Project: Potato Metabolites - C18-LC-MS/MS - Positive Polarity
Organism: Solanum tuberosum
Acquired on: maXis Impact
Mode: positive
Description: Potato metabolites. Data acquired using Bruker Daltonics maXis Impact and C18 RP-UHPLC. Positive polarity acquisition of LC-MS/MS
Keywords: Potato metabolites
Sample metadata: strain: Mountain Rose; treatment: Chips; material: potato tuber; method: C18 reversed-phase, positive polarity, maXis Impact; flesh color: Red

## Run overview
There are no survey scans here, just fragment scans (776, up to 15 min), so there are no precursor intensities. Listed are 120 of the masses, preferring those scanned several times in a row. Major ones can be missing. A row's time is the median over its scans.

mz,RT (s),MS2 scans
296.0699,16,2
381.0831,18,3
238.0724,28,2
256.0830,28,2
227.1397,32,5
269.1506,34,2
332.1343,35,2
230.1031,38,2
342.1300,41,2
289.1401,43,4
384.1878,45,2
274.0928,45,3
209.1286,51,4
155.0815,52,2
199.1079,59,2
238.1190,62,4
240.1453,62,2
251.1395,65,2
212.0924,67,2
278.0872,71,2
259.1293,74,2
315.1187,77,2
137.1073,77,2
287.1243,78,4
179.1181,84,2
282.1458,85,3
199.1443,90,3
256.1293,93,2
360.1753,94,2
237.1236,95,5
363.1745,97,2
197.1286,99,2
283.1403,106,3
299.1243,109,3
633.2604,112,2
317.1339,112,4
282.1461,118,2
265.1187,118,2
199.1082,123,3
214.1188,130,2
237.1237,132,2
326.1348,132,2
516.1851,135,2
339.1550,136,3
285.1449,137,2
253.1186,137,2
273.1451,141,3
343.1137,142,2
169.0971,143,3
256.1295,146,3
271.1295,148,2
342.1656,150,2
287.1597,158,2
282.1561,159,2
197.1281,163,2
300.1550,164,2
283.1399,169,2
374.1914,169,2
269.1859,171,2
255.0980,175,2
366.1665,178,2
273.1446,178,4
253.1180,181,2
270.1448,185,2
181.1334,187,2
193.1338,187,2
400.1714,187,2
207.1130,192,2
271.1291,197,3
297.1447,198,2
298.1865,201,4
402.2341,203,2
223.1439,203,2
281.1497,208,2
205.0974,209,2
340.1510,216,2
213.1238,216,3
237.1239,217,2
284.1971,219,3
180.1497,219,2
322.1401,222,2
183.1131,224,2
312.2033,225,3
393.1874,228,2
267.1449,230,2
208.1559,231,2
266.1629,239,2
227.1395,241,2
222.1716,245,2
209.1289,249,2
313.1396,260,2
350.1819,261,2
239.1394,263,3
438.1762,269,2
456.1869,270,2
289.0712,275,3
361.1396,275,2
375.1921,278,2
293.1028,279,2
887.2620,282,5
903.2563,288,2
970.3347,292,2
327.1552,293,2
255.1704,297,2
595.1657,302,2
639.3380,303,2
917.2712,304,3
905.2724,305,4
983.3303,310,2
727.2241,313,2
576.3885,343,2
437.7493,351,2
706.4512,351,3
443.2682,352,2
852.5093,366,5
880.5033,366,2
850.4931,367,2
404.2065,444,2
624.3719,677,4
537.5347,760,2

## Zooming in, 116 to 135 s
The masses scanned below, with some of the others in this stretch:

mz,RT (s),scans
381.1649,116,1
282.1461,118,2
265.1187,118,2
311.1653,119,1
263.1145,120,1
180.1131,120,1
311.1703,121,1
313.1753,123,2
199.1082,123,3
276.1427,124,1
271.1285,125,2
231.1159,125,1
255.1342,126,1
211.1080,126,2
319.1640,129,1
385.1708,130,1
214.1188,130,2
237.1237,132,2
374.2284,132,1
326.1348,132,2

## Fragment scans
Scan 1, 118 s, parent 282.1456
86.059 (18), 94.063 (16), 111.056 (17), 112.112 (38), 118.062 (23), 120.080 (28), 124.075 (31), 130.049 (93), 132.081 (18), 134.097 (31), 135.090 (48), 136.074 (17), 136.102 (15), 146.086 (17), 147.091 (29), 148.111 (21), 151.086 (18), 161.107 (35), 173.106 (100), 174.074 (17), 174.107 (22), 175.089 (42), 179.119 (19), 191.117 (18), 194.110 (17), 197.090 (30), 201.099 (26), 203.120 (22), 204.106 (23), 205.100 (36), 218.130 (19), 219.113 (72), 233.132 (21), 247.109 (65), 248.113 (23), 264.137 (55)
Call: Losses from the precursor: H2O + NH3 to 247.109, CH2O2 + H2O to 218.130. Formula candidates: C11H25NO5P+, score 0.68; C13H20N3O4+, score 0.19. The first would be C11H24NO5P as [M+H]+. Under C11H25NO5P+: fragment formulas: 264.137 C11H23NO4P+, 247.109 C11H20O4P+, 219.113 C10H20O3P+, 148.111 C10H14N+, 134.097 C9H12N+, 132.081 C9H10N+, 124.075 C7H10NO+, 120.080 C8H10N+, 112.112 C7H14N+, 86.059 C4H8NO+. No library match.

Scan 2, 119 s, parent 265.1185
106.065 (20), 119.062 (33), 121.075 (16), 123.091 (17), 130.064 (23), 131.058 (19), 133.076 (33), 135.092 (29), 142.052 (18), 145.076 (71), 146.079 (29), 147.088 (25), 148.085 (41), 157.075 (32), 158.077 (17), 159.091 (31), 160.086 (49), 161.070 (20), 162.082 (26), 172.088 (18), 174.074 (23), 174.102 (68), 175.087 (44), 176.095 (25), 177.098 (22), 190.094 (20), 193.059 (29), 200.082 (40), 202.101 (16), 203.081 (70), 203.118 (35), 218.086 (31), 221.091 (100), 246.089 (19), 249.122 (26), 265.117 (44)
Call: Best ion formula, uncertain: C13H17N2O4+.
Annotated peaks: 106.065 C7H8N+; 121.075 C7H9N2+; 123.091 C7H11N2+; 130.064 C9H8N+; 133.076 C8H9N2+; 142.052 C9H6N2+•; 145.076 C9H9N2+; 157.075 C10H9N2+; 159.091 C10H11N2+; 161.070 C9H9N2O+; 172.088 C12H12O+•; 175.087 C10H11N2O+; 176.095 C10H12N2O+•; 193.059 C9H9N2O3+; 203.081 C11H11N2O2+; 203.118 C12H15N2O+; 221.091 C11H13N2O3+; 265.117 precursor

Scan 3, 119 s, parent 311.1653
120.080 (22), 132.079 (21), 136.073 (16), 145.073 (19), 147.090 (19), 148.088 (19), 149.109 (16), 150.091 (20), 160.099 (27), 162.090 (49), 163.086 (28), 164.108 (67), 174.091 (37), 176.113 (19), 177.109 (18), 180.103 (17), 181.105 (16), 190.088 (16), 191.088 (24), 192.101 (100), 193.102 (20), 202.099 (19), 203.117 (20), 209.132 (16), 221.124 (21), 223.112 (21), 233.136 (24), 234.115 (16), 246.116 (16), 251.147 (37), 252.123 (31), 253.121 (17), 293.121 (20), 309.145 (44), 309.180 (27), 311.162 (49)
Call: Small ions: 164.108 C10H14NO+. No confident formula. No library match.

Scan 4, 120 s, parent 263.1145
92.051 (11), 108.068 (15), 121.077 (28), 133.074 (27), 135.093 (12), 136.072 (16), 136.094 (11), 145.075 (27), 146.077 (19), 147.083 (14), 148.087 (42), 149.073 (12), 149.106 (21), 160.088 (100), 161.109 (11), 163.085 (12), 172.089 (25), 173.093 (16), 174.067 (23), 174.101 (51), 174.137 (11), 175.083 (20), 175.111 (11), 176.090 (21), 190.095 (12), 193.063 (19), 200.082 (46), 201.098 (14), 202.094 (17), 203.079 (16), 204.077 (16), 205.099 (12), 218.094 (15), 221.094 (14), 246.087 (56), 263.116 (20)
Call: Best ion formula, uncertain: C12H15N4O3+.
Annotated peaks: 92.051 C6H6N+; 108.068 C6H8N2+•; 121.077 C7H9N2+; 136.072 C3H10N3O3+; 145.075 C9H9N2+; 148.087 C8H10N3+; 149.106 C9H13N2+; 174.067 C9H8N3O+; 174.101 C10H12N3+; 175.083 C5H11N4O3+; 175.111 C10H13N3+•; 193.063 C12H7N3+•; 200.082 C11H10N3O+; 204.077 C10H10N3O2+; 218.094 C11H12N3O2+; 246.087 C12H12N3O3+; 263.116 precursor

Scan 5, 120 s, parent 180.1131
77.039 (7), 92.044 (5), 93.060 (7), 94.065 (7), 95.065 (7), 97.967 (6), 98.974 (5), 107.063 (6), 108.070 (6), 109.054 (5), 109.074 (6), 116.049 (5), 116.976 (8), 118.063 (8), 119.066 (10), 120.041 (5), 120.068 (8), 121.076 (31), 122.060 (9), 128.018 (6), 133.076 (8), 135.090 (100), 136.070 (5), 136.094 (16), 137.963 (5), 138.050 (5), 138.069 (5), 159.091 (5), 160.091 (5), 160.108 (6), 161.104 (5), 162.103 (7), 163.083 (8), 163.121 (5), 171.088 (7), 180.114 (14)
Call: Ion C9H14N3O+, likely [M+H]+ of C9H13N3O; structure open.

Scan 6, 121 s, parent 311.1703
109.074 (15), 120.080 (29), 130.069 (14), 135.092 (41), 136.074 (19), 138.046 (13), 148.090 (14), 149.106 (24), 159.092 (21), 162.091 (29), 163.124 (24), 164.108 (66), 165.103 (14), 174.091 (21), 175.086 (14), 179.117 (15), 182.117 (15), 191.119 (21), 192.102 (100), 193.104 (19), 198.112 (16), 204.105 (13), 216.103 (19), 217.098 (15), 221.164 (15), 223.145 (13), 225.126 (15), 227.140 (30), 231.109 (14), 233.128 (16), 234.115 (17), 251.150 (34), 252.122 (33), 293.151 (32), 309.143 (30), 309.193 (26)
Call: Losses from the precursor: C2H4O2 to 251.150. Small ions: 164.108 C10H14NO+. Formula candidates: C14H23N4O4+, score 0.12. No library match.

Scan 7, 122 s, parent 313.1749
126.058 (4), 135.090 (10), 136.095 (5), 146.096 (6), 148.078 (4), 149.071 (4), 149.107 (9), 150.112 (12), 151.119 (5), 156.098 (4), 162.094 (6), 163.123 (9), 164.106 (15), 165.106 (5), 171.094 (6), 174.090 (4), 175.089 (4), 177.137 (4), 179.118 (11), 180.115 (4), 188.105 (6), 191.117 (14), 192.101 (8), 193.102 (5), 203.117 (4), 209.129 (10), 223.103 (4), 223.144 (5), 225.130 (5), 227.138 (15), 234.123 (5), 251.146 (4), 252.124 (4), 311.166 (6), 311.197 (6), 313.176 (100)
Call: Small ions: 150.112 C6H16NO3+, 146.096 C10H12N+. No confident formula. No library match.

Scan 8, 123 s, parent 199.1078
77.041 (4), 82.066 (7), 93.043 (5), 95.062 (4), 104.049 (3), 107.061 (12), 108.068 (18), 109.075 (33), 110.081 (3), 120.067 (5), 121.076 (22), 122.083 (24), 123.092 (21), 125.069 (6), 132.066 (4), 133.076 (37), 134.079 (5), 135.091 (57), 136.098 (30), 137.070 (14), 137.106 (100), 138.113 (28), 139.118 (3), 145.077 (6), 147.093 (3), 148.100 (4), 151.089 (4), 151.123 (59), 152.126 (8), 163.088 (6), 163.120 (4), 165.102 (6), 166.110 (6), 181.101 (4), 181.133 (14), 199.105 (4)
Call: Ion C9H15N2O3+, likely [M+H]+ of C9H14N2O3; structure open.
Annotated peaks: 82.066 C5H8N+; 107.061 C6H7N2+; 108.068 C6H8N2+•; 109.075 C6H9N2+; 120.067 C4H10NO3+; 121.076 C7H9N2+; 122.083 C7H10N2+•; 123.092 C7H11N2+; 133.076 C8H9N2+; 137.070 C7H9N2O+; 137.106 C8H13N2+; 199.105 precursor

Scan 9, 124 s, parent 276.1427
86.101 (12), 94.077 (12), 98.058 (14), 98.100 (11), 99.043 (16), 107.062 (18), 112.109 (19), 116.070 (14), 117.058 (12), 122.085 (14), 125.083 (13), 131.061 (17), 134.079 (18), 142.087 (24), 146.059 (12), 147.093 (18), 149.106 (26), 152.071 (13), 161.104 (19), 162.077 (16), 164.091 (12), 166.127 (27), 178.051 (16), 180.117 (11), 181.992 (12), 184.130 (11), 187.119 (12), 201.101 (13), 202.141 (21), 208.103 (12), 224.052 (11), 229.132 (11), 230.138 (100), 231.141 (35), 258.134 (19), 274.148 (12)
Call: Ion C11H19N5NaO2+, likely [M+Na]+ of C11H19N5O2; structure open. This ion alone may not settle the call.
Annotated peaks: 98.058 C3H9NNaO+; 99.043 C5H7O2+; 116.070 C5H10NO2+; 117.058 C8H7N+•; 122.085 C7H10N2+•; 131.061 C8H7N2+; 142.087 C7H12NO2+; 146.059 C9H8NO+; 149.106 C9H13N2+; 152.071 C8H10NO2+; 161.104 C8H14N2Na+; 162.077 C7H8N5+; 164.091 C5H11N5Na+; 230.138 C10H17N5Na+; 258.134 C11H17N5NaO+

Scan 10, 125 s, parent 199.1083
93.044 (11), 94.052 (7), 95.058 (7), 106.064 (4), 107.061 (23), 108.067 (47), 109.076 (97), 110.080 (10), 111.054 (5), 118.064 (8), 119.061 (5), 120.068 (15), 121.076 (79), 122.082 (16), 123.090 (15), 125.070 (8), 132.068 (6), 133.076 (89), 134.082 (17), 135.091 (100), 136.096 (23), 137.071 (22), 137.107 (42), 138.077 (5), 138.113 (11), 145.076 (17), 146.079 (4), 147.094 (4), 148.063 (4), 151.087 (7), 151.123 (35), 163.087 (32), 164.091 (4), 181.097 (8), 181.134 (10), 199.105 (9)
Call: Ion C9H15N2O3+, likely [M+H]+ of C9H14N2O3; structure open.
Annotated peaks: 93.044 C5H5N2+; 107.061 C6H7N2+; 108.067 C6H8N2+•; 109.076 C6H9N2+; 119.061 C7H7N2+; 120.068 C7H8N2+•; 121.076 C7H9N2+; 125.070 C6H9N2O+; 133.076 C8H9N2+; 137.071 C7H9N2O+; 137.107 C8H13N2+; 145.076 C9H9N2+; 151.087 C8H11N2O+; 163.087 C9H11N2O+; 181.097 C9H13N2O2+
Ranked candidates for C9H14N2O3 [M+H]+: 2-Methyl-3-(2',3',4'-trihydroxybutyl)pyrazine, Cc1nccnc1CC(O)C(O)CO: 36%; 4-(6-methylpyrazin-2-yl)butane-1,2,3-triol, Cc1cncc(CC(O)C(O)CO)n1: 17%; other: 47%

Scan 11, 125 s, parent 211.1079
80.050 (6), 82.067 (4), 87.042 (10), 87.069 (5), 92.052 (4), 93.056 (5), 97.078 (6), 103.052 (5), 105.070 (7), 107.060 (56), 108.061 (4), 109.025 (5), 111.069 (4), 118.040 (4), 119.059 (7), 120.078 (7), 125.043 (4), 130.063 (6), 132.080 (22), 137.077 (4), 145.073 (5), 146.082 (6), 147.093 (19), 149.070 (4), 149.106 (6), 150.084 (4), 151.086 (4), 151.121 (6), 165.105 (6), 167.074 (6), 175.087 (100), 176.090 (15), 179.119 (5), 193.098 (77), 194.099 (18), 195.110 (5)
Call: Ion C10H15N2O3+, likely [M+H]+ of C10H14N2O3; structure open.
Annotated peaks: 80.050 C5H6N+; 105.070 C8H9+; 107.060 C6H7N2+; 119.059 C7H7N2+; 132.080 C9H10N+; 146.082 C6H12NO3+; 175.087 C10H11N2O+; 193.098 C10H13N2O2+

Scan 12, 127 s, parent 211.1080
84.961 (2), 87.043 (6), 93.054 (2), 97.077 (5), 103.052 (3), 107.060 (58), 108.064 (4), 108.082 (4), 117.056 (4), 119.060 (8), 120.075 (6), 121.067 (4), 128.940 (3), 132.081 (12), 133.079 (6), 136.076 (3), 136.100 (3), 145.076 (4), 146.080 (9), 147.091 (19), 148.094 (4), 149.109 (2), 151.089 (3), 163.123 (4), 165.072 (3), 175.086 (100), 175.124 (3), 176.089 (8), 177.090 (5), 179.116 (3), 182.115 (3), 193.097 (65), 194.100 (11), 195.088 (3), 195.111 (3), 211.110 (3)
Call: Ion formula C10H15N2O3+; adduct and structure open.
Annotated peaks: 87.043 C4H7O2+; 97.077 C5H9N2+; 107.060 C6H7N2+; 119.060 C7H7N2+; 132.081 C9H10N+; 146.080 C6H12NO3+; 175.086 C10H11N2O+; 193.097 C10H13N2O2+; 211.110 precursor

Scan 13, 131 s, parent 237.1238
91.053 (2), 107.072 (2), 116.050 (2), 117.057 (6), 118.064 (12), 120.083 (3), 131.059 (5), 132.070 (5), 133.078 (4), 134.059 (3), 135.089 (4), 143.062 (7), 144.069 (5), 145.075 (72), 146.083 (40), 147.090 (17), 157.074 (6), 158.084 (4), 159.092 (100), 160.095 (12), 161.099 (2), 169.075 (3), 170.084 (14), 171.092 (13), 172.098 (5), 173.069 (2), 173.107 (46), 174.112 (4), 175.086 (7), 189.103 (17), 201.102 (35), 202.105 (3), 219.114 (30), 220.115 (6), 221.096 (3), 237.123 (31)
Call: Ion C12H17N2O3+, likely [M+H]+ of C12H16N2O3; structure open.
Annotated peaks: 118.064 C8H8N+; 145.075 C9H9N2+; 146.083 C9H10N2+•; 159.092 C10H11N2+; 170.084 C11H10N2+•; 171.092 C11H11N2+; 173.107 C11H13N2+; 175.086 C10H11N2O+; 189.103 C11H13N2O+; 201.102 C12H13N2O+; 219.114 C12H15N2O2+; 237.123 precursor

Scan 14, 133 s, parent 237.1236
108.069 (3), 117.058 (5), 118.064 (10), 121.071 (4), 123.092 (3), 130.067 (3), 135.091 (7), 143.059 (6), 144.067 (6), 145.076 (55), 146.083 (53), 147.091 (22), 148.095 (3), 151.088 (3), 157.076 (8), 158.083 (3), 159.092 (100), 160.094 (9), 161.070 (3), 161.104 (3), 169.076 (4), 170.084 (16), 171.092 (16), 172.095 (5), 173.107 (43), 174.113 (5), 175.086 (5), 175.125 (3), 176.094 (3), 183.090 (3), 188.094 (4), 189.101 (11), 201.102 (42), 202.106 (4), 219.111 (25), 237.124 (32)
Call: Ion formula C12H17N2O3+; adduct and structure open.
Annotated peaks: 118.064 C8H8N+; 145.076 C9H9N2+; 146.083 C9H10N2+•; 157.076 C10H9N2+; 159.092 C10H11N2+; 169.076 C11H9N2+; 170.084 C11H10N2+•; 171.092 C11H11N2+; 173.107 C11H13N2+; 175.086 C10H11N2O+; 189.101 C11H13N2O+; 201.102 C12H13N2O+; 219.111 C12H15N2O2+; 237.124 precursor

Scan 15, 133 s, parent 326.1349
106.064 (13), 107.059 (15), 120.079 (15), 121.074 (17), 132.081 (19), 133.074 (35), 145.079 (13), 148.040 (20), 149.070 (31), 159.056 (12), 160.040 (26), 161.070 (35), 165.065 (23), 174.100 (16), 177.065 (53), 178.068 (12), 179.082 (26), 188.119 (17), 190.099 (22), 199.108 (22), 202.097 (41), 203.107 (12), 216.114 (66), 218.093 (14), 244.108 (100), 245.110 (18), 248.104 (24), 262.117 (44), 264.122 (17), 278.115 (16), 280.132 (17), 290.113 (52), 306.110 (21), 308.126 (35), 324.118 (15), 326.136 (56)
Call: Ion C14H20N3O6+, likely [M+H]+ of C14H19N3O6; structure open.
Annotated peaks: 106.064 C7H8N+; 107.059 C6H7N2+; 120.079 C8H10N+; 132.081 C9H10N+; 148.040 C8H6NO2+; 149.070 C8H9N2O+; 159.056 C9H7N2O+; 160.040 C9H6NO2+; 161.070 C9H9N2O+; 165.065 C8H9N2O2+; 177.065 C9H9N2O2+; 179.082 C9H11N2O2+; 188.119 C11H14N3+; 190.099 C12H14O2+•; 199.108 C9H15N2O3+; 202.097 C11H12N3O+; 203.107 C13H15O2+; 216.114 C12H14N3O+; 244.108 C13H14N3O2+; 248.104 C12H14N3O3+; 262.117 C13H16N3O3+; 278.115 C13H16N3O4+; 290.113 C14H16N3O4+; 308.126 C14H18N3O5+; 326.136 precursor

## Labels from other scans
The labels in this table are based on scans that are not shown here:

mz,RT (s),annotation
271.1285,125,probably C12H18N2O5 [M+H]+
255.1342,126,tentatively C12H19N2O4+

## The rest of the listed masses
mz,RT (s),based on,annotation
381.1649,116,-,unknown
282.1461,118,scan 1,unknown
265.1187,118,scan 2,tentatively C13H17N2O4+
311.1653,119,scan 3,unknown
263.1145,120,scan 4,tentatively C12H15N4O3+
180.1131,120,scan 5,probably C9H13N3O [M+H]+
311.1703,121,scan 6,unknown
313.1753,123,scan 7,unknown
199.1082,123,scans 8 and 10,probably C9H14N2O3 [M+H]+
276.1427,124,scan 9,probably C11H19N5O2 [M+Na]+
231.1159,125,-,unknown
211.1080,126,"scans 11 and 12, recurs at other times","probably C10H14N2O3 [M+H]+ (perhaps background, or a peak's tail)"
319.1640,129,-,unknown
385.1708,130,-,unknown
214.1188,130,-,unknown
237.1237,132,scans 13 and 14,probably C12H16N2O3 [M+H]+
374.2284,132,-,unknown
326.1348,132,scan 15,probably C14H19N3O6 [M+H]+